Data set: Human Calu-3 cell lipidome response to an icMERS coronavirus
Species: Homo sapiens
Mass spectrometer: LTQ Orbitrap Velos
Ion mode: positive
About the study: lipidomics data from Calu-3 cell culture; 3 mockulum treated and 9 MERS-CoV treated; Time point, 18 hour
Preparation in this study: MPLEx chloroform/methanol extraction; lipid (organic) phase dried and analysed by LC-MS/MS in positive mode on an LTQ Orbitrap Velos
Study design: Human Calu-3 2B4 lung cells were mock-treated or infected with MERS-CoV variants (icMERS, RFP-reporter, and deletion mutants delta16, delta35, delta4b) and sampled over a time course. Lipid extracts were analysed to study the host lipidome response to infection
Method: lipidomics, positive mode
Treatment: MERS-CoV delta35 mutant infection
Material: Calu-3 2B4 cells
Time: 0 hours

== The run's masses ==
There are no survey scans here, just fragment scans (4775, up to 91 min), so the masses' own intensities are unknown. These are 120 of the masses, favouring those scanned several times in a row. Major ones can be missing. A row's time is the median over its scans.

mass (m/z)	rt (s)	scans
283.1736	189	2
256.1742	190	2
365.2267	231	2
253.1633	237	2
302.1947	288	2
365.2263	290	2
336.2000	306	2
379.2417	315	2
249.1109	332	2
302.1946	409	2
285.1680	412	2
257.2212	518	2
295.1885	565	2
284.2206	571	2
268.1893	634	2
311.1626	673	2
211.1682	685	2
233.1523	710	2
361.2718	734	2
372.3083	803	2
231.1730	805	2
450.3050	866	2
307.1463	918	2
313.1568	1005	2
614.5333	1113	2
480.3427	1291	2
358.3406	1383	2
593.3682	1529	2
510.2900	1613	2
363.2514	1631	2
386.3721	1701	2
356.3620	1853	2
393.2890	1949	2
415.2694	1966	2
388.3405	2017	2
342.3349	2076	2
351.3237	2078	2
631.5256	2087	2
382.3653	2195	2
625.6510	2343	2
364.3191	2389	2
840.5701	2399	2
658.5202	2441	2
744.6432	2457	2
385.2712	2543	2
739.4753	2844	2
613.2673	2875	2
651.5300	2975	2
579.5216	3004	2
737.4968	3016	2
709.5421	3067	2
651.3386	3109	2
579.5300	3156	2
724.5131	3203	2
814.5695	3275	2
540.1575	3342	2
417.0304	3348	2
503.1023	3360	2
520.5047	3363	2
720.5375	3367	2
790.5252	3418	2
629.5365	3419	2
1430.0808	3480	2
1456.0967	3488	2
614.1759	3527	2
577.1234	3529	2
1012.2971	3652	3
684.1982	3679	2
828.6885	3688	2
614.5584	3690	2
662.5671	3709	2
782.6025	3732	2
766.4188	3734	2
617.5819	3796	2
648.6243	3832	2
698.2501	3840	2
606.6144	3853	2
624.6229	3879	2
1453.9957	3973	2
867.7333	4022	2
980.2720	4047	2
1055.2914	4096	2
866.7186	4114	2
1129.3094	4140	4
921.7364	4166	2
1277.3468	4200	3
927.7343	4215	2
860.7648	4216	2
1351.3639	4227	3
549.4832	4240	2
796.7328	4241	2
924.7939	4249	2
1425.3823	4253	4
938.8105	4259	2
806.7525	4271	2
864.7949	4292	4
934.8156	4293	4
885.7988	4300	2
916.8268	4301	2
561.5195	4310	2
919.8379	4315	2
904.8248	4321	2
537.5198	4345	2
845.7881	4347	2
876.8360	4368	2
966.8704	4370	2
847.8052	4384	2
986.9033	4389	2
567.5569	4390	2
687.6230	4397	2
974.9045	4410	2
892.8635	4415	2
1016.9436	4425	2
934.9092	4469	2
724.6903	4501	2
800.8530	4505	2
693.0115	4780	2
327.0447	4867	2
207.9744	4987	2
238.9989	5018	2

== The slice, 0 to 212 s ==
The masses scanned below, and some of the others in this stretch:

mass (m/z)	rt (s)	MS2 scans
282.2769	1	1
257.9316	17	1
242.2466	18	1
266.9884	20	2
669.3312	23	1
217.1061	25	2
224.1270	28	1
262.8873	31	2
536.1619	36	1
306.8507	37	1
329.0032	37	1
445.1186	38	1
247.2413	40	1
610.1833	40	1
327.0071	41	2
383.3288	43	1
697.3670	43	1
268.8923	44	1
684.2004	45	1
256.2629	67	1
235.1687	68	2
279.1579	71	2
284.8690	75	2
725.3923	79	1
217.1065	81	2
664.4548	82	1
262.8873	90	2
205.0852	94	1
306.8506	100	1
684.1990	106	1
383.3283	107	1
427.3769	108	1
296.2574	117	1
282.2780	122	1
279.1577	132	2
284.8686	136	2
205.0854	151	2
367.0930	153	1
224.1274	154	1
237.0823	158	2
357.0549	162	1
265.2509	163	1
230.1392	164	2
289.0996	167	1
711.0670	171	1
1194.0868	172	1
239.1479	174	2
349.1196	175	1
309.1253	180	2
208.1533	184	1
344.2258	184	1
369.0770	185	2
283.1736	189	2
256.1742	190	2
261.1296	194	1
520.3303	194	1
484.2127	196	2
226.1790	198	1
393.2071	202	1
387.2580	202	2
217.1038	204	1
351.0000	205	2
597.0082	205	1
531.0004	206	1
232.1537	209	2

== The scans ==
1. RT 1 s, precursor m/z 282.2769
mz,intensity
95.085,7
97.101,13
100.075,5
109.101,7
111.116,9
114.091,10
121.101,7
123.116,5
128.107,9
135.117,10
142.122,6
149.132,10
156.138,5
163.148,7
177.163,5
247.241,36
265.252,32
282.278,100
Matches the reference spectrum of FA 18:1 amide: C18H35NO, ion [M+H]+.
Peak formulas, by exact mass: 95.085: C7H11+; 97.101: C7H13+; 100.075: C5H10NO+; 109.101: C8H13+; 111.116: C8H15+; 114.091: C6H12NO+; 121.101: C9H13+; 123.116: C9H15+; 128.107: C7H14NO+; 135.117: C10H15+; 142.122: C8H16NO+; 149.132: C11H17+; 156.138: C9H18NO+; 247.241: C18H31+ (loss of H2O + NH3); 265.252: C18H33O+ (loss of NH3); 282.278: C18H36NO+ precursor

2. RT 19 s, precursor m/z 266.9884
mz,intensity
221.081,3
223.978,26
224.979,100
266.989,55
Likely inorganic or metal-containing ion. (p = 0.65)

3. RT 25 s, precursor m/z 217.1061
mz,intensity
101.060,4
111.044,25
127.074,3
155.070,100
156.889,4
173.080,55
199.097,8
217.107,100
Formula only (level 4): C10H16O5, [M+H]+.
Peak formulas, by exact mass: 111.044: C6H7O2+; 155.070: C8H11O3+ (loss of C2H6O2); 173.080: C8H13O4+ (loss of C2H4O); 199.097: C10H15O4+ (loss of H2O); 217.107: C10H17O5+ precursor

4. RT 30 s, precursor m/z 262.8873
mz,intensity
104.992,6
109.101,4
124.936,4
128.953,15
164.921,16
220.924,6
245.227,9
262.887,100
Likely inorganic or metal-containing ion. (p = 0.80)

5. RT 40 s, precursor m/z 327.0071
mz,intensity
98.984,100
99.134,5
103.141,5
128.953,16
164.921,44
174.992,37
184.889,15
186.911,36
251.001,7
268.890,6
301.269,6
Ion formula probably C9H19Cl3O4P+.

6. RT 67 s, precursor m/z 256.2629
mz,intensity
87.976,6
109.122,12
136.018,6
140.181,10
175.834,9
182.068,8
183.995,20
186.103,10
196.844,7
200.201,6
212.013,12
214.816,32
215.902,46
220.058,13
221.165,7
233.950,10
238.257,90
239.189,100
Ion formula probably C16H34NO+. This scan alone may not settle the call. Some main peaks are unassigned, so the spectrum may be mixed.

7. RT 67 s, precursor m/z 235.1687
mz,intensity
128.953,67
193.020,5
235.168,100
Ion formula probably C15H23O2+. This scan alone may not settle the call.

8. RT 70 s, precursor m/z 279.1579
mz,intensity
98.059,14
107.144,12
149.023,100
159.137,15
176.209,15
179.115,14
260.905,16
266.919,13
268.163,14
C16H23O4+; most likely C16H22O4 as [M+H]+. No structure assigned. (p = 0.70). Likely class: Benzene and substituted derivatives.
Peak formulas, by exact mass: 149.023: C8H5O3+; 159.137: C9H19O2+
Ranked candidates for C16H22O4 [M+H]+: Octyl hydrogen phthalate, CCCCCCCCOC(=O)c1ccccc1C(=O)O 15%; Diisobutyl phthalate, CC(C)COC(=O)c1ccccc1C(=O)OCC(C)C 4%; Dibutyl phthalate, CCCCOC(=O)c1ccccc1C(=O)OCCCC 3%; none of these 78%

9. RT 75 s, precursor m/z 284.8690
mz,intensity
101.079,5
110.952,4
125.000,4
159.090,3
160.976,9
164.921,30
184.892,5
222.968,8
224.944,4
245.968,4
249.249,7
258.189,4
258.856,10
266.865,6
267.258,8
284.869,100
Likely inorganic or metal-containing ion. (p = 0.65)

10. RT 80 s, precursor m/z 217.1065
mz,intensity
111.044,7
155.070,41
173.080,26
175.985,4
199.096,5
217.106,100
Tentative formulas, best first: C10H17O5+, score 0.81. If right, neutral C10H16O5, [M+H]+. If C10H17O5+: assigned product ions: 199.096 C10H15O4+, 173.080 C8H13O4+, 155.070 C8H11O3+, 111.044 C6H7O2+. Precursor loses H2O to 199.096.

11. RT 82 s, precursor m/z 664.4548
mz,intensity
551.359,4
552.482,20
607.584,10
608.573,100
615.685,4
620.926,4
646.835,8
Ion formula probably C42H64O4P+. What was isolated is the M+1 isotope of that ion.

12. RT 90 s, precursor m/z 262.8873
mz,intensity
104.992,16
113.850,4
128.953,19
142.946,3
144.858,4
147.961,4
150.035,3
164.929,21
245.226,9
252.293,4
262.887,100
Likely inorganic or metal-containing ion. (p = 0.80)

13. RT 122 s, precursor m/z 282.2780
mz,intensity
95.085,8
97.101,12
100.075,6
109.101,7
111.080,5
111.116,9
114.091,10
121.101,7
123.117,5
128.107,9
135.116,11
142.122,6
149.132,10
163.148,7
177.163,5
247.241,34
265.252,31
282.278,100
C18H35NO, seen as [M+H]+: FA 18:1 amide.
Peak formulas, by exact mass: 95.085: C7H11+; 97.101: C7H13+; 100.075: C5H10NO+; 109.101: C8H13+; 111.080: C7H11O+; 111.116: C8H15+; 114.091: C6H12NO+; 121.101: C9H13+; 123.117: C9H15+; 128.107: C7H14NO+; 135.116: C10H15+; 142.122: C8H16NO+; 149.132: C11H17+; 247.241: C18H31+ (loss of H2O + NH3); 265.252: C18H33O+ (loss of NH3); 282.278: C18H36NO+ precursor

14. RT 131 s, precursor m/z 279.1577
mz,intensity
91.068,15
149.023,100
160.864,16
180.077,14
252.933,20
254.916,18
C16H23O4+; most likely C16H22O4 as [M+H]+. No structure assigned. (p = 0.87).
Peak formulas, by exact mass: 149.023: C8H5O3+
Ranked candidates for C16H22O4 [M+H]+: Octyl hydrogen phthalate, CCCCCCCCOC(=O)c1ccccc1C(=O)O 17%; Diisobutyl phthalate, CC(C)COC(=O)c1ccccc1C(=O)OCC(C)C 5%; Dibutyl phthalate, CCCCOC(=O)c1ccccc1C(=O)OCCCC 5%; none of these 73%

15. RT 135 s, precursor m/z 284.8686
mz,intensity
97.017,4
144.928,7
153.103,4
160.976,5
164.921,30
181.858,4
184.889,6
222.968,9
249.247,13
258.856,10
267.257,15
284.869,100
Likely inorganic or metal-containing ion. (p = 0.80)

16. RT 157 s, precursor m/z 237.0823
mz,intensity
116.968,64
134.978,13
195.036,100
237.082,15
Likely inorganic or metal-containing ion. (p = 0.93)

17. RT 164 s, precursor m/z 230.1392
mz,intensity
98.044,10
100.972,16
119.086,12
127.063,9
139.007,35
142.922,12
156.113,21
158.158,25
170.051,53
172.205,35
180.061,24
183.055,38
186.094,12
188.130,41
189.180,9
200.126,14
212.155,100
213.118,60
Precursor loses C2H2O to 188.130.

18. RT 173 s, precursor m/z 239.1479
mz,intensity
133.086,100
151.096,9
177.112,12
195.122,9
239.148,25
Tentatively pentaethylene glycol, OCCOCCOCCOCCOCCO (C10H22O6, [M+H]+). (p = 0.68).
Peak formulas, by exact mass: 133.086: C6H13O3+; 151.096: C6H15O4+ (loss of C4H8O2); 177.112: C8H17O4+ (loss of C2H6O2); 195.122: C8H19O5+ (loss of C2H4O); 239.148: C10H23O6+ precursor
Ranked candidates for C10H22O6 [M+H]+: pentaethylene glycol, OCCOCCOCCOCCOCCO 68%; none of these 32%

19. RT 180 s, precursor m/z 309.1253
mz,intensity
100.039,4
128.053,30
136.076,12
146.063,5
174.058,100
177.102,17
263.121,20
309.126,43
Likely benzylpenilloic acid, CC1(C)SC(CNC(=O)Cc2ccccc2)NC1C(=O)O (C15H20N2O3S, [M+H]+). (p = 0.76).
Peak formulas, by exact mass: 128.053: C6H10NS+; 136.076: C8H10NO+; 146.063: C6H12NOS+; 174.058: C7H12NO2S+; 177.102: C10H13N2O+; 263.121: C14H19N2OS+ (loss of CH2O2); 309.126: C15H21N2O3S+ precursor
Ranked candidates for C15H20N2O3S [M+H]+: benzylpenilloic acid, CC1(C)SC(CNC(=O)Cc2ccccc2)NC1C(=O)O 76%; none of these 24%

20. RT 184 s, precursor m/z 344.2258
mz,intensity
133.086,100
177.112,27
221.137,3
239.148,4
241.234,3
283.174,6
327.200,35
heptaethylene glycol, OCCOCCOCCOCCOCCOCCOCCO; C14H30O8, [M+NH4]+. No standard was run. (p = 0.99).
Peak formulas, by exact mass: 133.086: C6H13O3+; 177.112: C8H17O4+; 239.148: C10H23O6+; 283.174: C12H27O7+ (loss of C2H7NO); 327.200: C14H31O8+ (loss of NH3)
Ranked candidates for C14H30O8 [M+NH4]+: heptaethylene glycol, OCCOCCOCCOCCOCCOCCOCCO 99%; none of these 1%

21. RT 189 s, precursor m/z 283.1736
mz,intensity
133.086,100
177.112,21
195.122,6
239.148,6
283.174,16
Hexaethylene glycol, OCCOCCOCCOCCOCCOCCO; C12H26O7, [M+H]+. No standard was run. (p = 0.96).
Peak formulas, by exact mass: 133.086: C6H13O3+; 177.112: C8H17O4+; 195.122: C8H19O5+ (loss of C4H8O2); 239.148: C10H23O6+ (loss of C2H4O); 283.174: C12H27O7+ precursor
Ranked candidates for C12H26O7 [M+H]+: Hexaethylene glycol, OCCOCCOCCOCCOCCOCCO 96%; none of these 4%

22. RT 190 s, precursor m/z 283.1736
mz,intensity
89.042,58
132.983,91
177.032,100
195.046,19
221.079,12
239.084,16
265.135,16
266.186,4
Ion formula C12H27O7+; adduct and structure open. This scan alone may not settle the call. Some main peaks are unassigned, so the spectrum may be mixed.

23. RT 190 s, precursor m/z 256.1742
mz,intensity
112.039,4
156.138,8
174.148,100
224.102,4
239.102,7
Small ions: 156.138 C9H18NO+.

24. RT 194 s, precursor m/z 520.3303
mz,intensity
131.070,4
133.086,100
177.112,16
Tentatively undecaethylene glycol, OCCOCCOCCOCCOCCOCCOCCOCCOCCOCCOCCO (C22H46O12, [M+NH4]+). (p = 0.65).
Peak formulas, by exact mass: 131.070: C6H11O3+; 133.086: C6H13O3+; 177.112: C8H17O4+
Ranked candidates for C22H46O12 [M+NH4]+: undecaethylene glycol, OCCOCCOCCOCCOCCOCCOCCOCCOCCOCCOCCO 65%; none of these 35%

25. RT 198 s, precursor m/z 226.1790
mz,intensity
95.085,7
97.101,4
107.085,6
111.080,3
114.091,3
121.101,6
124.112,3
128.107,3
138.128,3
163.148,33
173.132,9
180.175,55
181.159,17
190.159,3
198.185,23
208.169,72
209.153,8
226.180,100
Ion formula C13H24NO2+; adduct and structure open. (p = 0.99).
Peak formulas, by exact mass: 95.085: C7H11+; 97.101: C7H13+; 107.085: C8H11+; 111.080: C7H11O+; 114.091: C6H12NO+; 121.101: C9H13+; 124.112: C8H14N+; 138.128: C9H16N+ (loss of C4H8O2); 163.148: C12H19+ (loss of CH5NO2); 173.132: C13H17+ (loss of 2 H2O + NH3); 180.175: C12H22N+ (loss of CH2O2); 181.159: C12H21O+ (loss of CH3NO); 190.159: C13H20N+ (loss of 2 H2O); 198.185: C12H24NO+ (loss of CO); 208.169: C13H22NO+ (loss of H2O); 209.153: C13H21O2+ (loss of NH3); 226.180: C13H24NO2+ precursor

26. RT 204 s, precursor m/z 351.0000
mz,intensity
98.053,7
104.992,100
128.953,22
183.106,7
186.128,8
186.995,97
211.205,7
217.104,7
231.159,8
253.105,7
Reads as salt cluster ion (C8H12O8Na5+). (p = 0.97)

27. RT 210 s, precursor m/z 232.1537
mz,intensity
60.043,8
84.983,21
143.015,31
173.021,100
Ion formula probably C11H22NO4+. This scan alone may not settle the call. Some main peaks are unassigned, so the spectrum may be mixed.

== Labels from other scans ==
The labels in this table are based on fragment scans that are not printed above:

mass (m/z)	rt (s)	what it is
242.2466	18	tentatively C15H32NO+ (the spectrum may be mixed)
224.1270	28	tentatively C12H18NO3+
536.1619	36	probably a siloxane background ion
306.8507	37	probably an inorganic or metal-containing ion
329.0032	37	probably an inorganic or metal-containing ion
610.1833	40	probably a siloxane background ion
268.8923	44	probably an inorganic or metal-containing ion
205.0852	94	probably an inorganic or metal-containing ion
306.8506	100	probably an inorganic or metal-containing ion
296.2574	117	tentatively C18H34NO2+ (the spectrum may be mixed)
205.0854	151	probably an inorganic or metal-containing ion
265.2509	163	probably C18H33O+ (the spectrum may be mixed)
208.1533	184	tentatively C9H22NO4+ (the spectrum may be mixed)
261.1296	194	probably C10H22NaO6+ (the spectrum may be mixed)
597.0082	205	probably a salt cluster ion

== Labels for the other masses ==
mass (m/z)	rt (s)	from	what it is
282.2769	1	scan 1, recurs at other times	putatively FA 18:1 amide, C18H35NO [M+H]+, usually a lab contaminant (perhaps background, or a peak's tail)
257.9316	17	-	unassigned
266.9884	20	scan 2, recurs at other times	probably an inorganic or metal-containing ion (perhaps background, or a peak's tail)
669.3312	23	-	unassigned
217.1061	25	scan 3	probably C10H16O5 [M+H]+
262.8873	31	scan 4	probably an inorganic or metal-containing ion
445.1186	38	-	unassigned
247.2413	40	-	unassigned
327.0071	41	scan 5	tentatively C9H19Cl3O4P+
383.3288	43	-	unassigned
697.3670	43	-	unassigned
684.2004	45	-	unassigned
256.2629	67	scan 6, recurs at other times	tentatively C16H34NO+ (the spectrum may be mixed) (perhaps background, or a peak's tail)
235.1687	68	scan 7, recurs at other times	tentatively C15H23O2+ (perhaps background, or a peak's tail)
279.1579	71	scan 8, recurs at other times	probably C16H22O4 [M+H]+ (perhaps background, or a peak's tail)
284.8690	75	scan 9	probably an inorganic or metal-containing ion
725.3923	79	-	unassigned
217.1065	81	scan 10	unassigned
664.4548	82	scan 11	perhaps an isotope peak of C42H64O4P+
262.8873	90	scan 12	probably an inorganic or metal-containing ion
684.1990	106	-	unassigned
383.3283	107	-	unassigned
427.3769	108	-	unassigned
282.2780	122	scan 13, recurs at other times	putatively FA 18:1 amide, C18H35NO [M+H]+, usually a lab contaminant (perhaps background, or a peak's tail)
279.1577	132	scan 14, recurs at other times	probably C16H22O4 [M+H]+ (perhaps background, or a peak's tail)
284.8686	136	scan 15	probably an inorganic or metal-containing ion
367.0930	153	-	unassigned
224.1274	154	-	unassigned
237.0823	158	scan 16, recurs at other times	probably an inorganic or metal-containing ion (perhaps background, or a peak's tail)
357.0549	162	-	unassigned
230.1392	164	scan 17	unassigned
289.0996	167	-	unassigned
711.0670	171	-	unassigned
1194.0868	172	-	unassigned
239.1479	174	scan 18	tentatively pentaethylene glycol, C10H22O6 [M+H]+, usually a lab contaminant
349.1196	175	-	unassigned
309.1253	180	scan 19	likely benzylpenilloic acid, C15H20N2O3S [M+H]+
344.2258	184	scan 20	heptaethylene glycol, C14H30O8 [M+NH4]+, usually a lab contaminant
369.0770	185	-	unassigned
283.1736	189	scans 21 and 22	Hexaethylene glycol, C12H26O7 [M+H]+, usually a lab contaminant
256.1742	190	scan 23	unassigned
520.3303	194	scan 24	tentatively undecaethylene glycol, C22H46O12 [M+NH4]+, usually a lab contaminant
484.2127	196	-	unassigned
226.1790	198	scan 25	C13H24NO2+
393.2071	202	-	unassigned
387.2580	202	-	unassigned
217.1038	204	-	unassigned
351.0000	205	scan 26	probably a salt cluster ion
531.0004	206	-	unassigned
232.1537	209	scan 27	tentatively C11H22NO4+ (the spectrum may be mixed)